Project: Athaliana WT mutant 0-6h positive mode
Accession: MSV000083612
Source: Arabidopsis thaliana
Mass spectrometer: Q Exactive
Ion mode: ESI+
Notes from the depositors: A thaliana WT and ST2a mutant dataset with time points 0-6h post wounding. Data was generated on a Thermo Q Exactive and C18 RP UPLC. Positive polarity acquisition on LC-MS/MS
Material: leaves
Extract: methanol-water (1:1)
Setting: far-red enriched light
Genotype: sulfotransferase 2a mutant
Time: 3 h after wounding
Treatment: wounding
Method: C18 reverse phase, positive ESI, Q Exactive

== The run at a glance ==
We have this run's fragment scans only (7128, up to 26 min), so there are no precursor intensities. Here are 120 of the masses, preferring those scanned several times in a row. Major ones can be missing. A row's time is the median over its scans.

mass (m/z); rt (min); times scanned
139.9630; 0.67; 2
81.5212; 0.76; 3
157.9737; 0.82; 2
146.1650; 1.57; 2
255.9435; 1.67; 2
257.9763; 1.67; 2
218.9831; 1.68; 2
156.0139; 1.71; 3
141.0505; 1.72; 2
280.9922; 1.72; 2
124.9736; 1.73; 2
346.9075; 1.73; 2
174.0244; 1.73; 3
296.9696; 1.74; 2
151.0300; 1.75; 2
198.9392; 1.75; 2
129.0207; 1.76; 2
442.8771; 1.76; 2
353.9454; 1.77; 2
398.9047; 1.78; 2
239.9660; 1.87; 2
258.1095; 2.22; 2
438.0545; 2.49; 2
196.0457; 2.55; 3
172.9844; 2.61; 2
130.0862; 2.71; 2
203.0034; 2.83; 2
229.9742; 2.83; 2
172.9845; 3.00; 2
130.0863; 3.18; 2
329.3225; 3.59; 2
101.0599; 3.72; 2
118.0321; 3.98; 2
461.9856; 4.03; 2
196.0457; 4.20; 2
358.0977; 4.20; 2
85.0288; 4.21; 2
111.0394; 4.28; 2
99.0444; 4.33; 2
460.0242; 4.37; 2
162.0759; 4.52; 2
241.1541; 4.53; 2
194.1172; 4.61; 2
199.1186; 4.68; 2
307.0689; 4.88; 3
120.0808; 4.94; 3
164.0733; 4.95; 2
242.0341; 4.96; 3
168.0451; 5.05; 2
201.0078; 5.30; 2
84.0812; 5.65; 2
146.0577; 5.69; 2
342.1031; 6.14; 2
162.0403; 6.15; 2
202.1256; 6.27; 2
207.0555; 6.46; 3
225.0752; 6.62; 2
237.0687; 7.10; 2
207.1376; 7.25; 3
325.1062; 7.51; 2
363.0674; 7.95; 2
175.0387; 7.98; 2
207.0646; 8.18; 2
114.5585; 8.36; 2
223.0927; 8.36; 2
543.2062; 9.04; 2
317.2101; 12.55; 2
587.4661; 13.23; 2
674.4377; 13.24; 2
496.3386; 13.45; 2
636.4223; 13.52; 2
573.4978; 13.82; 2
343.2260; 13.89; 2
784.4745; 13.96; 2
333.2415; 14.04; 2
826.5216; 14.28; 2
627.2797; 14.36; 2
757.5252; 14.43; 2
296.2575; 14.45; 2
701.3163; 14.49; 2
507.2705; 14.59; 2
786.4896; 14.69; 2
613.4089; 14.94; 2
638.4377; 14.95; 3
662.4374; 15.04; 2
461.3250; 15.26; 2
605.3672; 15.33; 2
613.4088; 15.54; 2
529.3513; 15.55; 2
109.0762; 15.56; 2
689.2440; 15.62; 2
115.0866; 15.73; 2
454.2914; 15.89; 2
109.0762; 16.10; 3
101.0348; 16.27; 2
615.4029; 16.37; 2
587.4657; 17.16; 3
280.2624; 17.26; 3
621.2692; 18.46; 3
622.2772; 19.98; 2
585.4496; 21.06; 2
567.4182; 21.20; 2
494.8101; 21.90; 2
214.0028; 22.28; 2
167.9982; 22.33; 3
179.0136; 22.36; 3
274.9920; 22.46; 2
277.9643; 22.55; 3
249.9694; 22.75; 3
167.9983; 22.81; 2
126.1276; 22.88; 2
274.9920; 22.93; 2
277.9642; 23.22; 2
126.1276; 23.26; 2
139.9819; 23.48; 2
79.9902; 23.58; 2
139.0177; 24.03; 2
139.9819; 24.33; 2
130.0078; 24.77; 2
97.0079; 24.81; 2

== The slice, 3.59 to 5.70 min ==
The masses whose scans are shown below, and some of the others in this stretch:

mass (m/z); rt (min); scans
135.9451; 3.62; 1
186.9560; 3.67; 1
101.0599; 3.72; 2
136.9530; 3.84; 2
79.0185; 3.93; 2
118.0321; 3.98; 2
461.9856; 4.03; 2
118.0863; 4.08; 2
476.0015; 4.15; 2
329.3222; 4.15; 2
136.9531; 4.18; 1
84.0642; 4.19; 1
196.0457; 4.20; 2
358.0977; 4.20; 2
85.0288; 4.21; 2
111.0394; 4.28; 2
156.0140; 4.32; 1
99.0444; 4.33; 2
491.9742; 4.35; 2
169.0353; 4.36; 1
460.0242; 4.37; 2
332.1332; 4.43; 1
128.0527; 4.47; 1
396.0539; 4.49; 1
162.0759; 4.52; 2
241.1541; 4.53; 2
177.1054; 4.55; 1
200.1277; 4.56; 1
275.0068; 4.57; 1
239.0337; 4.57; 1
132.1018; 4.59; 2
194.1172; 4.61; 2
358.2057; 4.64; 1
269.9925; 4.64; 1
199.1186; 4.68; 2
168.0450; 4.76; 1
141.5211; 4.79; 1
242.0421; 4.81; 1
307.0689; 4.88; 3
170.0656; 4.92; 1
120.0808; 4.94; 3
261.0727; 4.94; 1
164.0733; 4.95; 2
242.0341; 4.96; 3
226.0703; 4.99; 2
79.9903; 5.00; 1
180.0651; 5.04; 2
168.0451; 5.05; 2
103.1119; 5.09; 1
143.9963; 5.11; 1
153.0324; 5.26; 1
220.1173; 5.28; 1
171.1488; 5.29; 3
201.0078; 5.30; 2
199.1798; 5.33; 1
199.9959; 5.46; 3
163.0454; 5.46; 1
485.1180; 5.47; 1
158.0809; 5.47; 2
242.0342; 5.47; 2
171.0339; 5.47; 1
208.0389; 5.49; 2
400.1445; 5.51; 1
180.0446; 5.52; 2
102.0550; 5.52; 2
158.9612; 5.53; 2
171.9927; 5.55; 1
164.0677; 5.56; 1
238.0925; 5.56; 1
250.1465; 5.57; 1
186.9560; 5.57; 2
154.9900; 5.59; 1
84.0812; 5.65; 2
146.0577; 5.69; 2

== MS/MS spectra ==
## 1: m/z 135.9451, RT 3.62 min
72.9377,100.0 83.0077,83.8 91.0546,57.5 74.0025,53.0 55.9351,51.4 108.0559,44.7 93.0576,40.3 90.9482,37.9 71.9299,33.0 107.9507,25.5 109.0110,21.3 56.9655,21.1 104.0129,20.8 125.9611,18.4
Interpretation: Mass differences fit CO to 107.9507, CH2O2 + H2O to 71.9299.

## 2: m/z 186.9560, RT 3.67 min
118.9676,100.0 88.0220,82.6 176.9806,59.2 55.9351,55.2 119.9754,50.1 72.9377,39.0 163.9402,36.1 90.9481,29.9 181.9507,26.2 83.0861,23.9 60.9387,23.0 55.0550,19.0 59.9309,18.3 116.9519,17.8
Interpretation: Likely inorganic or metal-containing ion. Estimated probability 0.80.

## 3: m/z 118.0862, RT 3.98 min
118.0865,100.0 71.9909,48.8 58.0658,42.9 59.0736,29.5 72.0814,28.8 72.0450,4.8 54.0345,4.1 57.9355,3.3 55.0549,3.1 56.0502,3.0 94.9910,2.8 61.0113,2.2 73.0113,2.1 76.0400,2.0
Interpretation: The ion is C5H12NO2+. Estimated probability 1.00. Likely class: Carboxylic acids and derivatives.
Annotated peaks:
- 118.0865 C5H12NO2+ precursor
- 76.0400 C2H6NO2+ loss of C3H6
- 72.0814 C4H10N+ loss of CH2O2
- 72.0450 C3H6NO+ loss of C2H6O
- 58.0658 C3H8N+ loss of C2H4O2
- 56.0502 C3H6N+ loss of C2H6O2
- 55.0549 C4H7+ loss of CH5NO2
- 54.0345 C3H4N+

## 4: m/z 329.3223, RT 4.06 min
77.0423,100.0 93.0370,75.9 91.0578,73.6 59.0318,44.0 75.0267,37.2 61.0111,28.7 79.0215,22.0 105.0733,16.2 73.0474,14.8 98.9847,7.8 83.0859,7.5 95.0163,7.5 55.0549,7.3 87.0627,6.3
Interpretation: By mass alone: 83.0859 C6H11+, 55.0549 C4H7+.

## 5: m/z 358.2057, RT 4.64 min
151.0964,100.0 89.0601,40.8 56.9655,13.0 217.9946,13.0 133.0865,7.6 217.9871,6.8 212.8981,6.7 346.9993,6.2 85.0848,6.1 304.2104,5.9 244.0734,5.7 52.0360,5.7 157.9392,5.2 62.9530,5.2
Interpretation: By mass alone: 133.0865 C6H13O3+, 89.0601 C4H9O2+. Possible markers: 89.0601 (polyethylene glycol unit). Tentative formulas, best first: C14H32NO9+ 0.09.

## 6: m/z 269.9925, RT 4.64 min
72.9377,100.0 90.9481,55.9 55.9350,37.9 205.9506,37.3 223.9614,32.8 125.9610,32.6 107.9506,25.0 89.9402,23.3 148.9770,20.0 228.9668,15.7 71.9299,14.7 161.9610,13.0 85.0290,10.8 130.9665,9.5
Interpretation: Likely inorganic or metal-containing ion. Estimated probability 0.65.

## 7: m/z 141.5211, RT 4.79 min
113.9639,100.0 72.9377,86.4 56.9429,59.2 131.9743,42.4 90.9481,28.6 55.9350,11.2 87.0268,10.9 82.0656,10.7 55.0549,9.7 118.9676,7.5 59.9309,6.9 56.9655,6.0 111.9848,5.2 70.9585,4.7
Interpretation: Likely inorganic or metal-containing ion. Estimated probability 0.80.

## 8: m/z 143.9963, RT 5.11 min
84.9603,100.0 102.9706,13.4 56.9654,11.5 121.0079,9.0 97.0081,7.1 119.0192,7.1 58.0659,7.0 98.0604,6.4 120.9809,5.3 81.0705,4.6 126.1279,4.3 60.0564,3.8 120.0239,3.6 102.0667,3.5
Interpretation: Likely inorganic or metal-containing ion. Estimated probability 0.80.

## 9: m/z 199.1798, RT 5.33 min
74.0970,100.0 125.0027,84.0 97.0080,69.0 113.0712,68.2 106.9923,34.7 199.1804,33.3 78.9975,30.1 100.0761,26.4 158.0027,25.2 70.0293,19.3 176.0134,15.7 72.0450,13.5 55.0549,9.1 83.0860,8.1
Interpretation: Ion formula probably C11H23N2O+.

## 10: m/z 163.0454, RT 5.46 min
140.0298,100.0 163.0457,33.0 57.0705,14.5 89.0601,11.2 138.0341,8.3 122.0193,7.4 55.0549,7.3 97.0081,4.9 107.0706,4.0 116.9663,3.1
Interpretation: No confident match or formula.

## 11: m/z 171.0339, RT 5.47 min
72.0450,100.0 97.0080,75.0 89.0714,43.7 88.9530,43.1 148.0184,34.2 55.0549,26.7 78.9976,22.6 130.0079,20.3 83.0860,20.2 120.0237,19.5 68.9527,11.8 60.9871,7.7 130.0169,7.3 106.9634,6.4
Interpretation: By mass alone: 55.0549 C4H7+.

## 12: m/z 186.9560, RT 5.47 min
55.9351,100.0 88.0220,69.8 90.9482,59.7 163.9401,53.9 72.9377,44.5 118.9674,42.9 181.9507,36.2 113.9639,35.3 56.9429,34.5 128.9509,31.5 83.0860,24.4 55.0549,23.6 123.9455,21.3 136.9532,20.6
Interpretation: Likely inorganic or metal-containing ion. Estimated probability 0.80.

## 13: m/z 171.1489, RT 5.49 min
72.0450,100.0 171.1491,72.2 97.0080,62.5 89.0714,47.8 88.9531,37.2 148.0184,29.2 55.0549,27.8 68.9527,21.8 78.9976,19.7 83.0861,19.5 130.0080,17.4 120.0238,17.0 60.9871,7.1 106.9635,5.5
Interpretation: Tentatively 3-Cyclohexyl-1,1-dimethylurea, CN(C)C(=O)NC1CCCCC1 (C9H18N2O, [M+H]+).

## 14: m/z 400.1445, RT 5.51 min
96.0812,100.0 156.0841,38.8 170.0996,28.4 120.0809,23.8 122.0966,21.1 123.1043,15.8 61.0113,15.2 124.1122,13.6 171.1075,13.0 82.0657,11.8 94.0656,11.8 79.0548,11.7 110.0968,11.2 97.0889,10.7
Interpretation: Ion C15H30NO7S2+, likely [M+H]+ of C15H29NO7S2; structure open. Estimated probability 0.79.
Possible structures for C15H29NO7S2 [M+H]+ (probability):
- C[S+]([O-])CCCCCCCC(=NO)SC1OC(CO)C(O)C(O)C1O (in silico), p=0.14
- something else, p=0.86
Annotated peaks:
- 170.0996 C9H16NS+
- 156.0841 C8H14NS+
- 124.1122 C8H14N+
- 122.0966 C8H12N+
- 120.0809 C8H10N+
- 110.0968 C7H12N+
- 96.0812 C6H10N+
- 94.0656 C6H8N+
- 82.0657 C5H8N+
- 79.0548 C6H7+
- 61.0113 C2H5S+

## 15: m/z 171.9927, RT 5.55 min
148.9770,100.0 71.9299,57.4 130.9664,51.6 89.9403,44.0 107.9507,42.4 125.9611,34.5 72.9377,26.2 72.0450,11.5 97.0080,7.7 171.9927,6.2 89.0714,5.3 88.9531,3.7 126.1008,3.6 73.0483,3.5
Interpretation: Likely inorganic or metal-containing ion. Estimated probability 0.80.

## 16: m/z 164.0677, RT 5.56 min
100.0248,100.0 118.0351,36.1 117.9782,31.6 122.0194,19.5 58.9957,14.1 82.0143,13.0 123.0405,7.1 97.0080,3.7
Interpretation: Reads as magnesium adduct ion (MgC8H12O2+). Estimated probability 0.73.

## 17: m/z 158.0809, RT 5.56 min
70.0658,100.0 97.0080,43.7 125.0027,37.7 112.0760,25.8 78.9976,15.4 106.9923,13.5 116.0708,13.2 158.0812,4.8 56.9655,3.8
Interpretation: [M+H]+ of C7H11NO3, probably N-acetylproline, CC(=O)N1CCCC1C(=O)O. Estimated probability 0.80.
Possible structures for C7H11NO3 [M+H]+ (probability):
- N-acetylproline, CC(=O)N1CCCC1C(=O)O, p=0.80
- 2-acetamidopent-4-enoic acid, C=CCC(NC(C)=O)C(=O)O, p=0.03
- something else, p=0.17
Annotated peaks:
- 158.0812 C7H12NO3+ precursor
- 116.0708 C5H10NO2+ loss of C2H2O
- 112.0760 C6H10NO+ loss of CH2O2
- 70.0658 C4H8N+ pyrrolinium (proline/pyrrolidine immonium)

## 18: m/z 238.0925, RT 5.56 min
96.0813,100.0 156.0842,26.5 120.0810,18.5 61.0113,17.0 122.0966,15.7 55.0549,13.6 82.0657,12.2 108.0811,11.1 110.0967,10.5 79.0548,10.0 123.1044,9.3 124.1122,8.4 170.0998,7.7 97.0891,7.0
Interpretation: Tentative formulas, best first: C9H20NO2S2+ 0.82. The first would be C9H19NO2S2 as [M+H]+. If C9H20NO2S2+: fragment formulas: 170.0998 C9H16NS+, 156.0842 C8H14NS+, 124.1122 C8H14N+, 122.0966 C8H12N+, 120.0810 C8H10N+, 110.0967 C7H12N+, 108.0811 C7H10N+, 96.0813 C6H10N+, 82.0657 C5H8N+, 79.0548 C6H7+, 61.0113 C2H5S+, 55.0549 C4H7+.

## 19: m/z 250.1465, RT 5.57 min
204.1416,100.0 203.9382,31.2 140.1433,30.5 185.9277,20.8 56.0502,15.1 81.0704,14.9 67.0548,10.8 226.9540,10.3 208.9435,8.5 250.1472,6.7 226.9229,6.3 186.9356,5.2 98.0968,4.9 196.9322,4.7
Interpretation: Ion C11H24NO3S+, likely [M+H]+ of C11H23NO3S; structure open. Estimated probability 0.81.
Possible structures for C11H23NO3S [M+H]+ (probability):
- (9-amino-9-carboxynonyl)-methyl-oxidosulfanium, C[S+]([O-])CCCCCCCCC(N)C(=O)O, p=0.54
- something else, p=0.46
Annotated peaks:
- 250.1472 C11H24NO3S+ precursor
- 204.1416 C10H22NOS+ loss of CH2O2
- 140.1433 C9H18N+ loss of C2H6O3S
- 98.0968 C6H12N+ loss of C5H12O3S
- 81.0704 C6H9+
- 67.0548 C5H7+
- 56.0502 C3H6N+ loss of C8H18O3S

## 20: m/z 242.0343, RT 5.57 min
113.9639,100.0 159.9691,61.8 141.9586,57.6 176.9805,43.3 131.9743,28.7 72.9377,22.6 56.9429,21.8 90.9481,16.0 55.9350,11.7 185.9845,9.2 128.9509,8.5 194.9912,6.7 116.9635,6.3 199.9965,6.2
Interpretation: Likely inorganic or metal-containing ion. Estimated probability 0.80.

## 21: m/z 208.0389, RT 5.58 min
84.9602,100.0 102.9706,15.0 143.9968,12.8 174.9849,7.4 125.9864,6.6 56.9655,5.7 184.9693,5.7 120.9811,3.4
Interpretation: Likely inorganic or metal-containing ion. Estimated probability 0.80.

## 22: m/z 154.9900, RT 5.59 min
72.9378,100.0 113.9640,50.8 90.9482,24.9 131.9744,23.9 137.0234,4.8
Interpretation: Likely inorganic or metal-containing ion. Estimated probability 0.80.

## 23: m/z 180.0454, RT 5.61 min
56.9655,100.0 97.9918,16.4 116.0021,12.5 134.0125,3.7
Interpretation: Reads as calcium adduct ion (CaC6H10N3O+). Estimated probability 0.94.

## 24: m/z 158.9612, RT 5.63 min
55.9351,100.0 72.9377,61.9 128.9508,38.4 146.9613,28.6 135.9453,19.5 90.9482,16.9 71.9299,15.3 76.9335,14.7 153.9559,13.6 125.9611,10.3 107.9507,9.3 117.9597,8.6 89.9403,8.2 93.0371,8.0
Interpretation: Likely inorganic or metal-containing ion. Estimated probability 0.80.

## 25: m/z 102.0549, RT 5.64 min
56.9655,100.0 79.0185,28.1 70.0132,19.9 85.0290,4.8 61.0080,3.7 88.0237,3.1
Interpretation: Ion formula probably C4H8NO2+. Much of the strong signal is not assigned to this ion.

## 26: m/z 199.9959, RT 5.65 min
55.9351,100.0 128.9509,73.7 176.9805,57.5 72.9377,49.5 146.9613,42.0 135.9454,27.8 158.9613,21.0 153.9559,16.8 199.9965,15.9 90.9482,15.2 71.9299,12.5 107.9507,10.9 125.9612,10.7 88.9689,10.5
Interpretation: Likely inorganic or metal-containing ion. Estimated probability 0.80.

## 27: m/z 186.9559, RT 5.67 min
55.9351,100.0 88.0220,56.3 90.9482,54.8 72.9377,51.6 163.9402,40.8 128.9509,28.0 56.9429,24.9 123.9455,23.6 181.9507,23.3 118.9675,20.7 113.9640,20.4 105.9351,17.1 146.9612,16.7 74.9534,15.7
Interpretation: Likely inorganic or metal-containing ion. Estimated probability 0.80.

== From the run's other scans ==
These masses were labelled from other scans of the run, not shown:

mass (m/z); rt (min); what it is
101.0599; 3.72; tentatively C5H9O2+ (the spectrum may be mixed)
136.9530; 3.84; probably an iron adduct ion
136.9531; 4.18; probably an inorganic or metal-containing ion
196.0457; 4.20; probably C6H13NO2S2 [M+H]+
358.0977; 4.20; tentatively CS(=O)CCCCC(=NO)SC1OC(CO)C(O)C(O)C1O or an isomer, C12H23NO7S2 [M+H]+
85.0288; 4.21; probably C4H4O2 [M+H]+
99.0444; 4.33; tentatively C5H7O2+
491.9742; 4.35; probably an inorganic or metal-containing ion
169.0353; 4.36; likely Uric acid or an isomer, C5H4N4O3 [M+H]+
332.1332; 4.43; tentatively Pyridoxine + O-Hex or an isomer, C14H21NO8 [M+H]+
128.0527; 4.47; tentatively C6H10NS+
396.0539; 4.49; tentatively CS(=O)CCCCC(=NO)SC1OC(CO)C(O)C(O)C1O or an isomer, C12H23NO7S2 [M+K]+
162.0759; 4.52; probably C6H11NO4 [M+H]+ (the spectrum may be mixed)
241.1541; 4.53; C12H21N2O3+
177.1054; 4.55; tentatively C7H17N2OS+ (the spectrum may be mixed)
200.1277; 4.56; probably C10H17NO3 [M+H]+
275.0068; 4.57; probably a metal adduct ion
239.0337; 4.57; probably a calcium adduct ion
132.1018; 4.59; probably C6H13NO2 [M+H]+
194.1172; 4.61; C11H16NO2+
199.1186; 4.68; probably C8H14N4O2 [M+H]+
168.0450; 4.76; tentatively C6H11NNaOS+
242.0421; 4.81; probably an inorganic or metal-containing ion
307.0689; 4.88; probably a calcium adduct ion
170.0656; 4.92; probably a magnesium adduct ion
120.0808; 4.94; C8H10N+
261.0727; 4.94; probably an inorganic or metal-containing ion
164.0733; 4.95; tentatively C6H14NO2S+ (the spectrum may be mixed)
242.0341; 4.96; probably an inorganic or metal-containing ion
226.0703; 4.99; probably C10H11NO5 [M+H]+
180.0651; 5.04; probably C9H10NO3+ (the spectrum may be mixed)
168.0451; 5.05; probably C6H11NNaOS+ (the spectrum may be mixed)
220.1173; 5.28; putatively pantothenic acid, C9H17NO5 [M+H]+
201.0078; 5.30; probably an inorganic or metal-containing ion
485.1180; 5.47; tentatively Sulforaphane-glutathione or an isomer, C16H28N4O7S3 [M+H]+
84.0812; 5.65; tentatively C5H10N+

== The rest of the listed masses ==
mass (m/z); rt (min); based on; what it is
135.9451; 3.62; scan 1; unknown
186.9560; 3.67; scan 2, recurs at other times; probably an inorganic or metal-containing ion (perhaps background, or a peak's tail)
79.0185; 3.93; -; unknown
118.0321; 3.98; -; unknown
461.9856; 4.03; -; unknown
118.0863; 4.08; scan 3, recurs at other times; C5H12NO2+ (perhaps background, or a peak's tail)
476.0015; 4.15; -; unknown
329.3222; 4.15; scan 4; unknown
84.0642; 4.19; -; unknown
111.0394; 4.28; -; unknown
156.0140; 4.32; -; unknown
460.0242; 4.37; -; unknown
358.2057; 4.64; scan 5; unknown
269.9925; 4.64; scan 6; probably an inorganic or metal-containing ion
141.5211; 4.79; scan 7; probably an inorganic or metal-containing ion
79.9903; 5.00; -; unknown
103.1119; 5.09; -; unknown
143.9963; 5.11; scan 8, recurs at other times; probably an inorganic or metal-containing ion (perhaps background, or a peak's tail)
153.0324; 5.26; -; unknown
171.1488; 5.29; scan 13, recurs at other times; tentatively 3-Cyclohexyl-1,1-dimethylurea, C9H18N2O [M+H]+ (perhaps background, or a peak's tail)
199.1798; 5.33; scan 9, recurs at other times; tentatively C11H23N2O+ (perhaps background, or a peak's tail)
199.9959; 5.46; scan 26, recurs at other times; probably an inorganic or metal-containing ion (perhaps background, or a peak's tail)
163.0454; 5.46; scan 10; unknown
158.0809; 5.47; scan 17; likely N-acetylproline, C7H11NO3 [M+H]+
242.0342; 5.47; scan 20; probably an inorganic or metal-containing ion
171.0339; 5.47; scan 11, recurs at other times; unknown (perhaps background, or a peak's tail)
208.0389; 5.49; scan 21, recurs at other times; probably an inorganic or metal-containing ion (perhaps background, or a peak's tail)
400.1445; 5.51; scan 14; probably C15H29NO7S2 [M+H]+
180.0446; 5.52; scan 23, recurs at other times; probably a calcium adduct ion (perhaps background, or a peak's tail)
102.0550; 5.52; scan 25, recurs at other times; tentatively C4H8NO2+ (the spectrum may be mixed) (perhaps background, or a peak's tail)
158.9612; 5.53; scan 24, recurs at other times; probably an inorganic or metal-containing ion (perhaps background, or a peak's tail)
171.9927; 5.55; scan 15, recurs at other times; probably an inorganic or metal-containing ion (perhaps background, or a peak's tail)
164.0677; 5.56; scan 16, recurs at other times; probably a magnesium adduct ion (perhaps background, or a peak's tail)
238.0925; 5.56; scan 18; unknown
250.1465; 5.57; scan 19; probably C11H23NO3S [M+H]+
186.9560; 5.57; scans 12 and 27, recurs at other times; probably an inorganic or metal-containing ion (perhaps background, or a peak's tail)
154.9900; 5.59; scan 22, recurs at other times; probably an inorganic or metal-containing ion (perhaps background, or a peak's tail)
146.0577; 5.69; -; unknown